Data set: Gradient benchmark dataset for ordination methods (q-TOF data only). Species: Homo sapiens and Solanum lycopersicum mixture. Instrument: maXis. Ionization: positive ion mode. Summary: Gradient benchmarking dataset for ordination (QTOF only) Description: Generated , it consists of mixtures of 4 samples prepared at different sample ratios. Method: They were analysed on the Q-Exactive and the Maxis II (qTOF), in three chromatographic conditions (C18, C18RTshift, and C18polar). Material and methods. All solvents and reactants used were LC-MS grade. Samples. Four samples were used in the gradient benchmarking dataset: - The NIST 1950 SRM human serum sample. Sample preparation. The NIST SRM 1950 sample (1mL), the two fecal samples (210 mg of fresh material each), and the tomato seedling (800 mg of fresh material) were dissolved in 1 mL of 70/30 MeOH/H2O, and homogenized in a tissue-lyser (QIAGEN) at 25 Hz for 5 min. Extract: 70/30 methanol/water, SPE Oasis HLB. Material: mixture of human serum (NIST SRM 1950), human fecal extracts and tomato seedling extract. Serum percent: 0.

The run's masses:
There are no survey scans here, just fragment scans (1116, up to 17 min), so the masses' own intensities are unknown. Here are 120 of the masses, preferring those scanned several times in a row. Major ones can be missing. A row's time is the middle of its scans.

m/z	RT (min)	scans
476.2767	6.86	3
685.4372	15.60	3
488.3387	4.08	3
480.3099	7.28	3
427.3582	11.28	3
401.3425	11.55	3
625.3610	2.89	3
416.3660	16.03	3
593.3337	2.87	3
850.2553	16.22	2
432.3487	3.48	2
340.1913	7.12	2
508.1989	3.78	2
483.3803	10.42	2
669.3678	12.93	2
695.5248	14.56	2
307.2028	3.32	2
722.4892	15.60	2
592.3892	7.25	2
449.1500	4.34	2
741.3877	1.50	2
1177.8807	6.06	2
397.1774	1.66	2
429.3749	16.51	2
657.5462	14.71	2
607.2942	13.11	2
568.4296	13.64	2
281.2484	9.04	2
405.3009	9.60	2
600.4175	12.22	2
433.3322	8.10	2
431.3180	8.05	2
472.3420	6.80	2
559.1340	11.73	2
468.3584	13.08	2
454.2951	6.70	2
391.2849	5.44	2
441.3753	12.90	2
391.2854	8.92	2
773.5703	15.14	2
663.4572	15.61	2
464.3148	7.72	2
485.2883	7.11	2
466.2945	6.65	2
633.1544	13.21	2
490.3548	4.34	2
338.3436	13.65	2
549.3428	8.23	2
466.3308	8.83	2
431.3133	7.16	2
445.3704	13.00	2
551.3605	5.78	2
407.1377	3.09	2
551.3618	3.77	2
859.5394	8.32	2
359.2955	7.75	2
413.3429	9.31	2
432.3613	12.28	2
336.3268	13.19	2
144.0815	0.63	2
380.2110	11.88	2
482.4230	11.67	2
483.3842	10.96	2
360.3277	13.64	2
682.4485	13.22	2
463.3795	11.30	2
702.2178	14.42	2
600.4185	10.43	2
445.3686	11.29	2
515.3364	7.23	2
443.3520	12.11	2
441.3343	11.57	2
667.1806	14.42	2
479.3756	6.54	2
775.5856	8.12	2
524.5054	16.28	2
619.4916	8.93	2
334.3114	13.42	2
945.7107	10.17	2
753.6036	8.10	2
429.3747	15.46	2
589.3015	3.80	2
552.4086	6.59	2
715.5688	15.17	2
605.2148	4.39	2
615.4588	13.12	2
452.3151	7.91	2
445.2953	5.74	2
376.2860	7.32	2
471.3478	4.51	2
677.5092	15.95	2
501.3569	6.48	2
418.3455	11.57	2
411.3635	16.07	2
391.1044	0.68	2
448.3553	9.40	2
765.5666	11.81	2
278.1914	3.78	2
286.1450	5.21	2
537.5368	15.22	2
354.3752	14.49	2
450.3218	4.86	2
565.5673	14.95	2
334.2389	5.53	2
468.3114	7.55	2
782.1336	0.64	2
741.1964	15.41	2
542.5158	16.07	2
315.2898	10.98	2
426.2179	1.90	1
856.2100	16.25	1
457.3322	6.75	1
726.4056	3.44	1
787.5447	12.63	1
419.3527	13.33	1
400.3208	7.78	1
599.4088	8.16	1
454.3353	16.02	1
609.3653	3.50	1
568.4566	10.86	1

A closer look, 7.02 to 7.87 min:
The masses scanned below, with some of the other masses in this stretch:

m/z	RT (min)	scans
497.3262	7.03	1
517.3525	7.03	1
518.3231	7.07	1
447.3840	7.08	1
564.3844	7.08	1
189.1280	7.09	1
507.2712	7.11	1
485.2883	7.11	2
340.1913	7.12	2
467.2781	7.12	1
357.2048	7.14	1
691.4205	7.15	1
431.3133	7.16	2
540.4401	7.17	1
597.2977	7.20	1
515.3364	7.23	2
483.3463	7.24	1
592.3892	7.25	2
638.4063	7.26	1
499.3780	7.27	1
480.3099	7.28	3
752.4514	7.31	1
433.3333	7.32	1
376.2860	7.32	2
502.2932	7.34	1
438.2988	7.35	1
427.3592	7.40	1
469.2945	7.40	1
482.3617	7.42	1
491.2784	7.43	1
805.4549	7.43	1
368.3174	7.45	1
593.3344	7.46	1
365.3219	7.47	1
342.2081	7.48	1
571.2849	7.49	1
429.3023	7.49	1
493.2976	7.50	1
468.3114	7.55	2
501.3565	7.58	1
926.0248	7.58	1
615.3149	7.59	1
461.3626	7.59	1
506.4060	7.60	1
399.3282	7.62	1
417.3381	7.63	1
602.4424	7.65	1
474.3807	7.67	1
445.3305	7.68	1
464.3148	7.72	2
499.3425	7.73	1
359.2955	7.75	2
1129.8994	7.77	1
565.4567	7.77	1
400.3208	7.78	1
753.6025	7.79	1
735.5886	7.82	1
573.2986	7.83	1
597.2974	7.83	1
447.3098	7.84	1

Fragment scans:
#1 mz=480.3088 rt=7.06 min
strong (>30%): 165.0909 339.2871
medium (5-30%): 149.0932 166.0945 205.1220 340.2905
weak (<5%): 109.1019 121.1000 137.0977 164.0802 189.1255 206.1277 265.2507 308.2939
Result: Fragments are those of a lysophosphatidylethanolamine. Mass fits LPE 18:1, C23H46NO7P, as [M+H]+. Double-bond position and branching are not determined.
Peak assignments: 165.0909: C10H13O2+ | 205.1220: C13H17O2+ | 308.2939: C20H38NO+

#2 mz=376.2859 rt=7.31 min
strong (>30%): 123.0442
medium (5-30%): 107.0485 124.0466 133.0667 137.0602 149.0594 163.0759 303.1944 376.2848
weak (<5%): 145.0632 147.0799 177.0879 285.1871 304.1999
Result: Composition C23H38NO3+; not identified further. Confidence 0.99. Class: Phenols.
Peak assignments: 107.0485: C7H7O+ | 123.0442: C7H7O2+ | 137.0602: C8H9O2+ | 147.0799: C10H11O+ | 149.0594: C9H9O2+ | 163.0759: C10H11O2+ | 303.1944: C19H27O3+ | 376.2848: precursor

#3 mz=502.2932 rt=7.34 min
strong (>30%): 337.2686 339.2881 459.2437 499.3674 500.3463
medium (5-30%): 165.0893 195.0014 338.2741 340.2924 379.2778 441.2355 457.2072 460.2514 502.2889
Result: This mass peaks at the same time as that of scan 1, and the two masses fit one molecule, C23H46NO7P, as [M+H]+ there and [M+Na]+ here. That would make the ion C23H46NNaO7P+.

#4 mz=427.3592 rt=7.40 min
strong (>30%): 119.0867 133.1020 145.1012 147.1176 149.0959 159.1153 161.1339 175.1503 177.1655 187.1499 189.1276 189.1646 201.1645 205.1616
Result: Likely formula C29H46O2 ([M+H]+, ion C29H47O2+). Confidence 0.81.
Peak assignments: 119.0867: C9H11+ | 133.1020: C10H13+ | 145.1012: C11H13+ | 147.1176: C11H15+ | 149.0959: C10H13O+ | 189.1276: C13H17O+ | 189.1646: C14H21+ | 201.1645: C15H21+

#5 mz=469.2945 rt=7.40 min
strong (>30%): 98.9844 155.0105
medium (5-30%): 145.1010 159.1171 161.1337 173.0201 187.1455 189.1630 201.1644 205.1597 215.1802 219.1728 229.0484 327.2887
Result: Likely formula C22H45O8P ([M+H]+, ion C22H46O8P+). Confidence 0.71.
Peak assignments: 98.9844: H4O4P+ | 145.1010: C11H13+ | 155.0105: C3H8O5P+ | 159.1171: C12H15+ | 161.1337: C12H17+ | 189.1630: C14H21+ | 201.1644: C15H21+ | 205.1597: C14H21O+ | 215.1802: C16H23+ | 229.0484: C6H14O7P+ | 327.2887: C20H39O3+

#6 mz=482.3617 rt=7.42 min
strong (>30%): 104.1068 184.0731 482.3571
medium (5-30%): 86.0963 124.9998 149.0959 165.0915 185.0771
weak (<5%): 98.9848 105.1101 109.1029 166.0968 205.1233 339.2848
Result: Tentatively the lipid LPC O-16:0 (C24H52NO6P, [M+H]+). Confidence 0.61.
Peak assignments: 86.0963: C5H12N+ | 104.1068: C5H14NO+ | 124.9998: C2H6O4P+ | 149.0959: C10H13O+ | 165.0915: C10H13O2+ | 184.0731: C5H15NO4P+ | 482.3571: precursor

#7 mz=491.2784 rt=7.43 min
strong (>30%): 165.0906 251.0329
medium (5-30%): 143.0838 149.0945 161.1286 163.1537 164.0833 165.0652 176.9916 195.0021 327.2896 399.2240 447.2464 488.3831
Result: Tentatively the lipid LPG O-16:1 (C22H45O8P, [M+Na]+). This ion alone may not settle the call. Confidence 0.53.
Peak assignments: 149.0945: C8H14NaO+ | 165.0906: C10H13O2+ | 176.9916: C3H7NaO5P+ | 195.0021: C3H9NaO6P+ | 327.2896: C20H39O3+ | 447.2464: C20H41NaO7P+

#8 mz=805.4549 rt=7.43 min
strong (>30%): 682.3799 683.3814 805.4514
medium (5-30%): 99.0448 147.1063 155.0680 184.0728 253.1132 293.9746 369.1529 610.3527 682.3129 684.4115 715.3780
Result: By mass alone: 99.0448 C5H7O2+.

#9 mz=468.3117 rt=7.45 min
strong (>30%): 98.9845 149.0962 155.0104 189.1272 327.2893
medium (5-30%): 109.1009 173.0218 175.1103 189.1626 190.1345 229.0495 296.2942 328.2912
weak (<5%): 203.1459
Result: lysophosphatidylethanolamine; LPE 17:0; C22H46NO7P; [M+H]+.
Peak assignments: 98.9845: H4O4P+ | 109.1009: C8H13+ | 149.0962: C10H13O+ | 155.0104: C3H8O5P+ | 173.0218: C3H10O6P+ | 189.1272: C13H17O+ | 296.2942: C19H38NO+ | 327.2893: C20H39O3+

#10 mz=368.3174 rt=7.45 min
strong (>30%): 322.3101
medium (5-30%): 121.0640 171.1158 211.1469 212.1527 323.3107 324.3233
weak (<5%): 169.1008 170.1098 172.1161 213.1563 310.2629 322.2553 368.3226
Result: Tentative composition C22H42NO3+. Confidence 0.80.
Peak assignments: 169.1008: C13H13+ | 322.3101: C21H40NO+

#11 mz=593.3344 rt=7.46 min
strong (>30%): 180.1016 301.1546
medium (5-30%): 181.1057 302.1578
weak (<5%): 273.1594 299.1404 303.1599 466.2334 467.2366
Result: Likely formula C33H44N4O6 ([M+H]+, ion C33H45N4O6+). Confidence 0.99. Class: Tetrapyrroles and derivatives.
Peak assignments: 180.1016: C10H14NO2+ | 301.1546: C17H21N2O3+ | 466.2334: C26H32N3O5+

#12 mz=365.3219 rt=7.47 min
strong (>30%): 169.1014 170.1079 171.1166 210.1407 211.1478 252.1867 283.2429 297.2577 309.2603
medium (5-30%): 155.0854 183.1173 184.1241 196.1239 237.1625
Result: Tentative composition C27H41+. Confidence 0.75.
Peak assignments: 155.0854: C12H11+ | 169.1014: C13H13+ | 171.1166: C13H15+ | 183.1173: C14H15+ | 184.1241: C14H16+• | 196.1239: C15H16+• | 210.1407: C16H18+• | 211.1478: C16H19+ | 252.1867: C19H24+• | 283.2429: C21H31+ | 297.2577: C22H33+
Ranked candidates: Cc1cc2c(c3c1C(C(C)CCCC(C)C)CC3)CCC1CC(O)CCC21C as [M+H-H2O]+: 0.09 | Cc1c2c(cc3c1CCC1(C)C3CCC1C(C)CCCC(C)C)C=CCC2 as [M+H]+: 0.05 | not listed: 0.86

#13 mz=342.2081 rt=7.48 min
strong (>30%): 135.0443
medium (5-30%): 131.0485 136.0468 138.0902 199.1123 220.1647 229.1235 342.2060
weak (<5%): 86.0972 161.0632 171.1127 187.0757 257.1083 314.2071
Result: Composition C21H28NO3+; not identified further. A better scan would help confirm this. Confidence 0.97.
Peak assignments: 86.0972: C5H12N+ | 131.0485: C9H7O+ | 135.0443: C8H7O2+ | 187.0757: C12H11O2+ | 199.1123: C14H15O+ | 229.1235: C15H17O2+ | 342.2060: precursor

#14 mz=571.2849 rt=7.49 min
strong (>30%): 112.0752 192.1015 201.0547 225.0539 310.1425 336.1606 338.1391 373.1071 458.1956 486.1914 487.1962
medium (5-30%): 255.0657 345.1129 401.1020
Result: [M+H]+ of C34H38N2O6; a weak lead is O=C(C1C=CC(c2ccc3c(c2)OCO3)C(C=Cc2ccc3c(c2)OCO3)C1C(=O)N1CCCCC1)N1CCCCC1 or something close to it. Confidence 0.51. Class: Benzodioxoles.
Peak assignments: 112.0752: C6H10NO+ | 192.1015: C11H14NO2+ | 201.0547: C12H9O3+ | 225.0539: C14H9O3+ | 255.0657: C15H11O4+ | 310.1425: C19H20NO3+ | 336.1606: C21H22NO3+ | 338.1391: C20H20NO4+ | 345.1129: C22H17O4+ | 373.1071: C23H17O5+ | 401.1020: C24H17O6+ | 458.1956: C28H28NO5+ | 486.1914: C29H28NO6+
Ranked candidates for C34H38N2O6 [M+H]+: O=C(C1C=CC(c2ccc3c(c2)OCO3)C(C=Cc2ccc3c(c2)OCO3)C1C(=O)N1CCCCC1)N1CCCCC1: 0.16 | O=C(C1C=CC(c2ccc3c(c2)OCO3)C(C(=O)N2CCCCC2)C1C=Cc1ccc2c(c1)OCO2)N1CCCCC1: 0.13 | Pipercyclobutanamide A(rel), O=C(C=CC1C(C=Cc2ccc3c(c2)OCO3)C(C(=O)N2CCCCC2)C1c1ccc2c(c1)OCO2)N1CCCCC1: 0.05 | O=C(C=CC1C(c2ccc3c(c2)OCO3)C=CC(C(=O)N2CCCCC2)C1c1ccc2c(c1)OCO2)N1CCCCC1: 0.05 | O=C(C1C(C=Cc2ccc3c(c2)OCO3)C(C=Cc2ccc3c(c2)OCO3)C1C(=O)N1CCCCC1)N1CCCCC1: 0.03 | not listed: 0.58

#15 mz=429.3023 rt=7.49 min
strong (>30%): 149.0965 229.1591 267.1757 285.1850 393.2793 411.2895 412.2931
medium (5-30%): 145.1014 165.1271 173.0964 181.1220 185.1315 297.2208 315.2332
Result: Likely formula C27H40O4 ([M+H]+, ion C27H41O4+). Confidence 0.89.
Peak assignments: 145.1014: C11H13+ | 149.0965: C10H13O+ | 165.1271: C11H17O+ | 173.0964: C12H13O+ | 181.1220: C11H17O2+ | 229.1591: C16H21O+ | 267.1757: C19H23O+ | 285.1850: C19H25O2+ | 297.2208: C21H29O+ | 315.2332: C21H31O2+ | 393.2793: C27H37O2+ | 411.2895: C27H39O3+

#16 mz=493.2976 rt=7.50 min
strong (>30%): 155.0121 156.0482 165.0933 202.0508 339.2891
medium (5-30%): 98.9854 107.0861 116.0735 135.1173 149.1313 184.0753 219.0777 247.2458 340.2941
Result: By mass alone: 135.1173 C10H15+, 107.0861 C8H11+.

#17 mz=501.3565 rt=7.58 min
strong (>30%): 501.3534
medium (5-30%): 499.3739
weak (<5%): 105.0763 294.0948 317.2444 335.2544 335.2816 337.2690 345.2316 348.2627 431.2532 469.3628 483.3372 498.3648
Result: Composition C29H50NaO5+; not identified further. This ion alone may not settle the call.

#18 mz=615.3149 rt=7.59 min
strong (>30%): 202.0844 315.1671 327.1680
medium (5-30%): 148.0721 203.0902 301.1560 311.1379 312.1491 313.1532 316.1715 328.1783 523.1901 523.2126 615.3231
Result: Likely formula C33H44N4O6 ([M+Na]+, ion C33H44N4NaO6+). Confidence 0.92. Class: Tetrapyrroles and derivatives.
Peak assignments: 148.0721: C4H10N3O3+ | 202.0844: C10H13NNaO2+ | 313.1532: C16H22N2NaO3+ | 328.1783: C20H23N3Na+ | 615.3231: precursor
Ranked candidates for C33H44N4O6 [M+Na]+: C=CC1=C(C)C(Cc2[nH]c(CC3=C(CCC(=O)O)C(C)C(=CC4NC(=O)C(C)C4CC)N3)c(CCC(=O)O)c2C)NC1=O: 0.14 | not listed: 0.86

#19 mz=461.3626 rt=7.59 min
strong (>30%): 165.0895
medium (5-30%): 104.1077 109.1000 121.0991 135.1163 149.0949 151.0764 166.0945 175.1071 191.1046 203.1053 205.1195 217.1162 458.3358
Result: Tentative composition C29H49O4+.

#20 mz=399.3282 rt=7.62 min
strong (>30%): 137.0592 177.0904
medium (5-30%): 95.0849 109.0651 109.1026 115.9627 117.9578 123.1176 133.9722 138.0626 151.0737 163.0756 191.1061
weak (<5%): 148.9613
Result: Tentative composition C27H43O2+. This ion alone may not settle the call. Confidence 0.64.
Peak assignments: 95.0849: C7H11+ | 109.0651: C7H9O+ | 123.1176: C9H15+ | 137.0592: C8H9O2+ | 163.0756: C10H11O2+ | 177.0904: C11H13O2+ | 191.1061: C12H15O2+

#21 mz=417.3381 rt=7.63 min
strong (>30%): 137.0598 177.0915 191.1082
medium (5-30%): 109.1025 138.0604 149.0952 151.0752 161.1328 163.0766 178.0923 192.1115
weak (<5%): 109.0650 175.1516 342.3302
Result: Likely formula C27H44O3 ([M+H]+, ion C27H45O3+). Confidence 0.78.
Peak assignments: 109.0650: C7H9O+ | 137.0598: C8H9O2+ | 151.0752: C9H11O2+ | 161.1328: C12H17+ | 177.0915: C11H13O2+

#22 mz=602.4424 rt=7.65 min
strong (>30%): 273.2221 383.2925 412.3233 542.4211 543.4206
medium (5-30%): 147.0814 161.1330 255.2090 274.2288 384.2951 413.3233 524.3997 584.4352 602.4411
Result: Tentative composition C36H60NO6+. Confidence 0.58.
Peak assignments: 147.0814: C10H11O+ | 161.1330: C12H17+ | 273.2221: C19H29O+ | 274.2288: C19H30O+• | 412.3233: C27H42NO2+ | 542.4211: C34H56NO4+ | 584.4352: C36H58NO5+ | 602.4411: precursor
Ranked candidates for C36H56O6 [M+NH4]+: Bevirimat, C=C(C)C1CCC2(C(=O)O)CCC3(C)C(CCC4C5(C)CCC(OC(=O)CC(C)(C)C(=O)O)C(C)(C)C5CCC43C)C12: 0.22 | not listed: 0.78

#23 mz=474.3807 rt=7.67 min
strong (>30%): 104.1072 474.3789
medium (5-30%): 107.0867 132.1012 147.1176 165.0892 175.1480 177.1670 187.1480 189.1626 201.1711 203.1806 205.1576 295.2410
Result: Tentative composition C26H52NO6+. A better scan would help confirm this. Confidence 0.73.
Peak assignments: 104.1072: C5H14NO+ | 132.1012: C6H14NO2+ | 147.1176: C11H15+ | 175.1480: C13H19+ | 187.1480: C14H19+ | 203.1806: C15H23+

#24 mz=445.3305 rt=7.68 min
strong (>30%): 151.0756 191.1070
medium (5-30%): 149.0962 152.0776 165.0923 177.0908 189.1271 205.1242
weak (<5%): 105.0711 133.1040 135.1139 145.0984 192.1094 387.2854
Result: Tentative composition C28H45O4+. A better scan would help confirm this. Confidence 0.70.
Peak assignments: 149.0962: C10H13O+ | 151.0756: C9H11O2+ | 177.0908: C11H13O2+ | 189.1271: C13H17O+ | 191.1070: C12H15O2+

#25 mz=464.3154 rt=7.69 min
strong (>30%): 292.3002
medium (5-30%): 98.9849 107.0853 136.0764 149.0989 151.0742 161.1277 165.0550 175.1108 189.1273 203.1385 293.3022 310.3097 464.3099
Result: Tentatively the lipid LPE O-18:2 (C23H46NO6P, [M+H]+). Confidence 0.66.
Peak assignments: 98.9849: H4O4P+ | 107.0853: C8H11+ | 136.0764: C8H10NO+ | 165.0550: C9H9O3+ | 189.1273: C13H17O+ | 292.3002: C20H38N+ | 310.3097: C20H40NO+ | 464.3099: precursor

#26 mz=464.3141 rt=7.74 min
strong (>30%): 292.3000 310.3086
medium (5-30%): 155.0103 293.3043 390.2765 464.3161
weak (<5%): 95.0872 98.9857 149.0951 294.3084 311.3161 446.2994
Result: Tentatively the lipid LPE O-18:2 (C23H46NO6P, [M+H]+). A better scan would help confirm this. Confidence 0.53.
Peak assignments: 155.0103: C3H8O5P+ | 292.3000: C20H38N+ | 390.2765: C20H41NO4P+ | 464.3161: precursor

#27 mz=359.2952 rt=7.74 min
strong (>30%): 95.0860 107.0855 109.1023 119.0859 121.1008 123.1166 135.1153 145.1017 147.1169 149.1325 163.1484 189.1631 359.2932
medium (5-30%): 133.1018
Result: [M+H-H2O]+ of C24H40O3; best candidate, uncertain: Lithocholic acid, CC(CCC(=O)O)C1CCC2C3CCC4CC(O)CCC4(C)C3CCC12C. Confidence 0.58. Class: Steroids and steroid derivatives.
Peak assignments: 95.0860: C7H11+ | 107.0855: C8H11+ | 109.1023: C8H13+ | 119.0859: C9H11+ | 121.1008: C9H13+ | 123.1166: C9H15+ | 133.1018: C10H13+ | 145.1017: C11H13+ | 147.1169: C11H15+ | 149.1325: C11H17+ | 163.1484: C12H19+ | 189.1631: C14H21+ | 359.2932: precursor
Ranked candidates for C24H40O3 [M+H-H2O]+: Lithocholic acid, CC(CCC(=O)O)C1CCC2C3CCC4CC(O)CCC4(C)C3CCC12C: 0.58 | CC(CCC(=O)O)C1CCC2C3CCC4CCCC(O)C4(C)C3CCC12C: 0.04 | 7alpha-Hydroxy-5beta-cholan-24-oic Acid, CC(CCC(=O)O)C1CCC2C3C(O)CC4CCCCC4(C)C3CCC12C: 0.03 | not listed: 0.35

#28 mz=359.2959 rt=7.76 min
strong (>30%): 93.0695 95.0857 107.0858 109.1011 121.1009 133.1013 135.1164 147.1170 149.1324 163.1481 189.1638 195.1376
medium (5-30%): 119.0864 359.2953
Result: Composition C24H39O2+; not identified further. Confidence 1.00. Class: Steroids and steroid derivatives. Possibly formed in the source.
Peak assignments: 93.0695: C7H9+ | 95.0857: C7H11+ | 107.0858: C8H11+ | 109.1011: C8H13+ | 119.0864: C9H11+ | 121.1009: C9H13+ | 133.1013: C10H13+ | 135.1164: C10H15+ | 147.1170: C11H15+ | 149.1324: C11H17+ | 163.1481: C12H19+ | 189.1638: C14H21+ | 195.1376: C12H19O2+ | 359.2953: precursor

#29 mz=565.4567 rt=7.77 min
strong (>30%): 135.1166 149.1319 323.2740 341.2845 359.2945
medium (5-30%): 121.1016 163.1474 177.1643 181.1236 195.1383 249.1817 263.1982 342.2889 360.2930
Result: By mass alone: 149.1319 C11H17+, 135.1166 C10H15+, 121.1016 C9H13+.

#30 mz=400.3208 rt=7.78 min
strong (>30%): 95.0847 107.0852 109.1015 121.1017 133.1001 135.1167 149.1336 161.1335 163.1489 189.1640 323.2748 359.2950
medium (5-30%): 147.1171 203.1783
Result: Composition C26H42NO2+; not identified further. Confidence 0.93. Class: Steroids and steroid derivatives. A better scan would help confirm this.
Peak assignments: 95.0847: C7H11+ | 107.0852: C8H11+ | 109.1015: C8H13+ | 121.1017: C9H13+ | 135.1167: C10H15+ | 147.1171: C11H15+ | 149.1336: C11H17+ | 161.1335: C12H17+ | 163.1489: C12H19+ | 189.1640: C14H21+ | 323.2748: C24H35+ | 359.2950: C24H39O2+

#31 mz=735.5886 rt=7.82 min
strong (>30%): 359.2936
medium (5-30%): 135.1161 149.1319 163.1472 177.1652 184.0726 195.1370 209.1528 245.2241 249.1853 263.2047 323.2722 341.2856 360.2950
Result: [M+H]+ of C48H78O5; a weak lead is CC(CCC(=O)OC1CCC2(C)C(CCC3C2CCC2(C)C(C(C)CCC(=O)O)CCC32)C1)C1CCC2C3CCC4CC(O)CCC4(C)C3CCC12C or something close to it. Confidence 0.51.
Peak assignments: 135.1161: C10H15+ | 149.1319: C11H17+ | 209.1528: C13H21O2+ | 249.1853: C16H25O2+ | 323.2722: C24H35+ | 341.2856: C24H37O+ | 359.2936: C24H39O2+
Ranked candidates for C48H78O5 [M+H]+: CC(CCC(=O)OC1CCC2(C)C(CCC3C2CCC2(C)C(C(C)CCC(=O)O)CCC32)C1)C1CCC2C3CCC4CC(O)CCC4(C)C3CCC12C: 0.25 | CC(CCC(=O)OC(=O)CCC(C)C1CCC2C3CCC4CC(O)CCC4(C)C3CCC12C)C1CCC2C3CCC4CC(O)CCC4(C)C3CCC12C: 0.04 | not listed: 0.71

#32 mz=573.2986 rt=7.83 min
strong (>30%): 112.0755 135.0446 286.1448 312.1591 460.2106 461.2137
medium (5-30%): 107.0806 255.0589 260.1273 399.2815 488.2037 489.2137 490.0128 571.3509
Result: Likely formula C34H40N2O6 ([M+H]+, ion C34H41N2O6+). Confidence 0.94. Class: Benzodioxoles.
Peak assignments: 112.0755: C6H10NO+ | 135.0446: C8H7O2+ | 260.1273: C15H18NO3+ | 286.1448: C17H20NO3+ | 312.1591: C19H22NO3+ | 399.2815: C28H35N2+ | 460.2106: C28H30NO5+ | 489.2137: C29H31NO6+•
Ranked candidates for C34H40N2O6 [M+H]+: O=C(C1C=CC(c2ccc3c(c2)OCO3)C(C(=O)N2CCCCC2)C1CCc1ccc2c(c1)OCO2)N1CCCCC1: 0.27 | O=C(C=CC1C(CCc2ccc3c(c2)OCO3)C(C(=O)N2CCCCC2)C1c1ccc2c(c1)OCO2)N1CCCCC1: 0.06 | O=C(C1C=CC(c2ccc3c(c2)OCO3)C(CCc2ccc3c(c2)OCO3)C1C(=O)N1CCCCC1)N1CCCCC1 (in silico): 0.05 | not listed: 0.62

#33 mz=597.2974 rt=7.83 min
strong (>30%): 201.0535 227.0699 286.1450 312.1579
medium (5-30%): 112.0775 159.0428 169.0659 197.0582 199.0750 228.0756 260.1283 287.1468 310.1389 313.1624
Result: Likely formula C36H40N2O6 ([M+H]+, ion C36H41N2O6+). Confidence 0.96. Class: Benzodioxoles.
Peak assignments: 169.0659: C12H9O+ | 199.0750: C13H11O2+ | 227.0699: C14H11O3+ | 260.1283: C15H18NO3+ | 286.1450: C17H20NO3+ | 312.1579: C16H24O6+•
Ranked candidates for C36H40N2O6 [M+H]+: O=C(C1C=CC(C=Cc2ccc3c(c2)OCO3)C(C=Cc2ccc3c(c2)OCO3)C1C(=O)N1CCCCC1)N1CCCCC1: 0.07 | Pipercyclobutanamide B, O=C(C=CC1C(C=CC=Cc2ccc3c(c2)OCO3)C(C(=O)N2CCCCC2)C1c1ccc2c(c1)OCO2)N1CCCCC1: 0.05 | O=C(C=CC1C(C=Cc2ccc3c(c2)OCO3)C(C=Cc2ccc3c(c2)OCO3)C1C(=O)N1CCCCC1)N1CCCCC1: 0.04 | O=C(C=CC1C(C=Cc2ccc3c(c2)OCO3)C(C=CC(=O)N2CCCCC2)C1c1ccc2c(c1)OCO2)N1CCCCC1 (in silico): 0.04 | not listed: 0.80

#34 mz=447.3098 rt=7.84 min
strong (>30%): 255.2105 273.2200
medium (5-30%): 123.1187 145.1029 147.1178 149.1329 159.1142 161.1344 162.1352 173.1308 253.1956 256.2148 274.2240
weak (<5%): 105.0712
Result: Tentative composition C27H43O5+. A better scan would help confirm this.

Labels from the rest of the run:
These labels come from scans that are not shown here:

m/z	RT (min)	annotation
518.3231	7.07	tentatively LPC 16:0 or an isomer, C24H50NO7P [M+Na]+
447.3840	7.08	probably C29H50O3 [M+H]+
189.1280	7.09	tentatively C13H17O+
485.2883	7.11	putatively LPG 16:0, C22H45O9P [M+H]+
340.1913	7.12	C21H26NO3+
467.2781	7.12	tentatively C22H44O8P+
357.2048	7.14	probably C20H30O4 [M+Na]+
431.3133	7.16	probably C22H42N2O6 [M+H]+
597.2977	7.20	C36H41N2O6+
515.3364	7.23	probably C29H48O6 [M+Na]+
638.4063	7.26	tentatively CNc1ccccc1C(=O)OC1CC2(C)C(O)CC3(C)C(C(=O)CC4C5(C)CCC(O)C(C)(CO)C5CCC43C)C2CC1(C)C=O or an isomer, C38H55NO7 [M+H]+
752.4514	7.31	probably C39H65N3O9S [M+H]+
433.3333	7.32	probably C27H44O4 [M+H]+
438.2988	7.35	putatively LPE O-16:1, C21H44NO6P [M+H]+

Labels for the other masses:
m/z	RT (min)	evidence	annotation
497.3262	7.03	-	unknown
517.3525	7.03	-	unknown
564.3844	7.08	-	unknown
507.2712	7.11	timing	probably [M+Na]+ of the molecule that gives 485.2883 (putatively LPG 16:0)
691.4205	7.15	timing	probably [2M+Na]+ of the molecule that gives 357.2048 (C20H30O4)
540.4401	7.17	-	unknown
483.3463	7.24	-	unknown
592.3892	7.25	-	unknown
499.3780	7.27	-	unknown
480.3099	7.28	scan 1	LPE 18:1, C23H46NO7P [M+H]+
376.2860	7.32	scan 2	C23H38NO3+
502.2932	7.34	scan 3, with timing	probably [M+Na]+ of the molecule that gives 480.3099 (LPE 18:1)
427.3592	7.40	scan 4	probably C29H46O2 [M+H]+
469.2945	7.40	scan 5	probably C22H45O8P [M+H]+
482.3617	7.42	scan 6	tentatively LPC O-16:0, C24H52NO6P [M+H]+
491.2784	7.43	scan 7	tentatively LPG O-16:1, C22H45O8P [M+Na]+
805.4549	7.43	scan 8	unknown
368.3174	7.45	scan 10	tentatively C22H42NO3+
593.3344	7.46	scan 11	probably C33H44N4O6 [M+H]+
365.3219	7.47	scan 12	tentatively C27H41+
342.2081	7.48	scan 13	probably C21H28NO3+
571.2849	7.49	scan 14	tentatively O=C(C1C=CC(c2ccc3c(c2)OCO3)C(C=Cc2ccc3c(c2)OCO3)C1C(=O)N1CCCCC1)N1CCCCC1 or an isomer, C34H38N2O6 [M+H]+
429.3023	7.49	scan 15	probably C27H40O4 [M+H]+
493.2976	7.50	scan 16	unknown
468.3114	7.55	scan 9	LPE 17:0, C22H46NO7P [M+H]+
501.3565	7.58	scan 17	probably C29H50NaO5+
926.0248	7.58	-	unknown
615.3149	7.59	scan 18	probably C33H44N4O6 [M+Na]+
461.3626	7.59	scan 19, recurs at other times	tentatively C29H49O4+ (perhaps background, or a peak's tail)
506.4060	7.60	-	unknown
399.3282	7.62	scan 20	tentatively C27H43O2+
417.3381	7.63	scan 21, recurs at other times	probably C27H44O3 [M+H]+ (perhaps background, or a peak's tail)
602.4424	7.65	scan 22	tentatively C36H60NO6+
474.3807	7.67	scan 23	tentatively C26H52NO6+
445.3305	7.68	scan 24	tentatively C28H45O4+
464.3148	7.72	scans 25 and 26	tentatively LPE O-18:2, C23H46NO6P [M+H]+
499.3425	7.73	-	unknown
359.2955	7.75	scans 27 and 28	tentatively Lithocholic acid, C24H40O3 [M+H-H2O]+
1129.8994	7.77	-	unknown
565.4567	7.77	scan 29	unknown
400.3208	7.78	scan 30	probably C26H42NO2+
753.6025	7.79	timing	probably [2M+H]+ of the molecule that gives 359.2955 (tentatively Lithocholic acid)
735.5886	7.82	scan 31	tentatively CC(CCC(=O)OC1CCC2(C)C(CCC3C2CCC2(C)C(C(C)CCC(=O)O)CCC32)C1)C1CCC2C3CCC4CC(O)CCC4(C)C3CCC12C or an isomer, C48H78O5 [M+H]+
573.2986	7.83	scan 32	probably C34H40N2O6 [M+H]+
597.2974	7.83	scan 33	probably C36H40N2O6 [M+H]+
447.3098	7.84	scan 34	tentatively C27H43O5+

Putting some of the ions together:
- At 7.11 min, 2 masses probably come from one molecule, putatively LPG 16:0 (C22H45O9P): 485.2883 [M+H]+ and 507.2712 [M+Na]+.
- At 7.14 min, 2 masses probably come from one molecule, C20H30O4: 357.2048 [M+Na]+ and 691.4205 [2M+Na]+.
- At 7.28 min, 2 masses probably come from one molecule, LPE 18:1 (C23H46NO7P): 480.3099 [M+H]+ and 502.2932 [M+Na]+.
- At 7.75 min, 2 masses probably come from one molecule, tentatively Lithocholic acid (C24H40O3): 359.2955 [M+H-H2O]+ and 753.6025 [2M+H]+.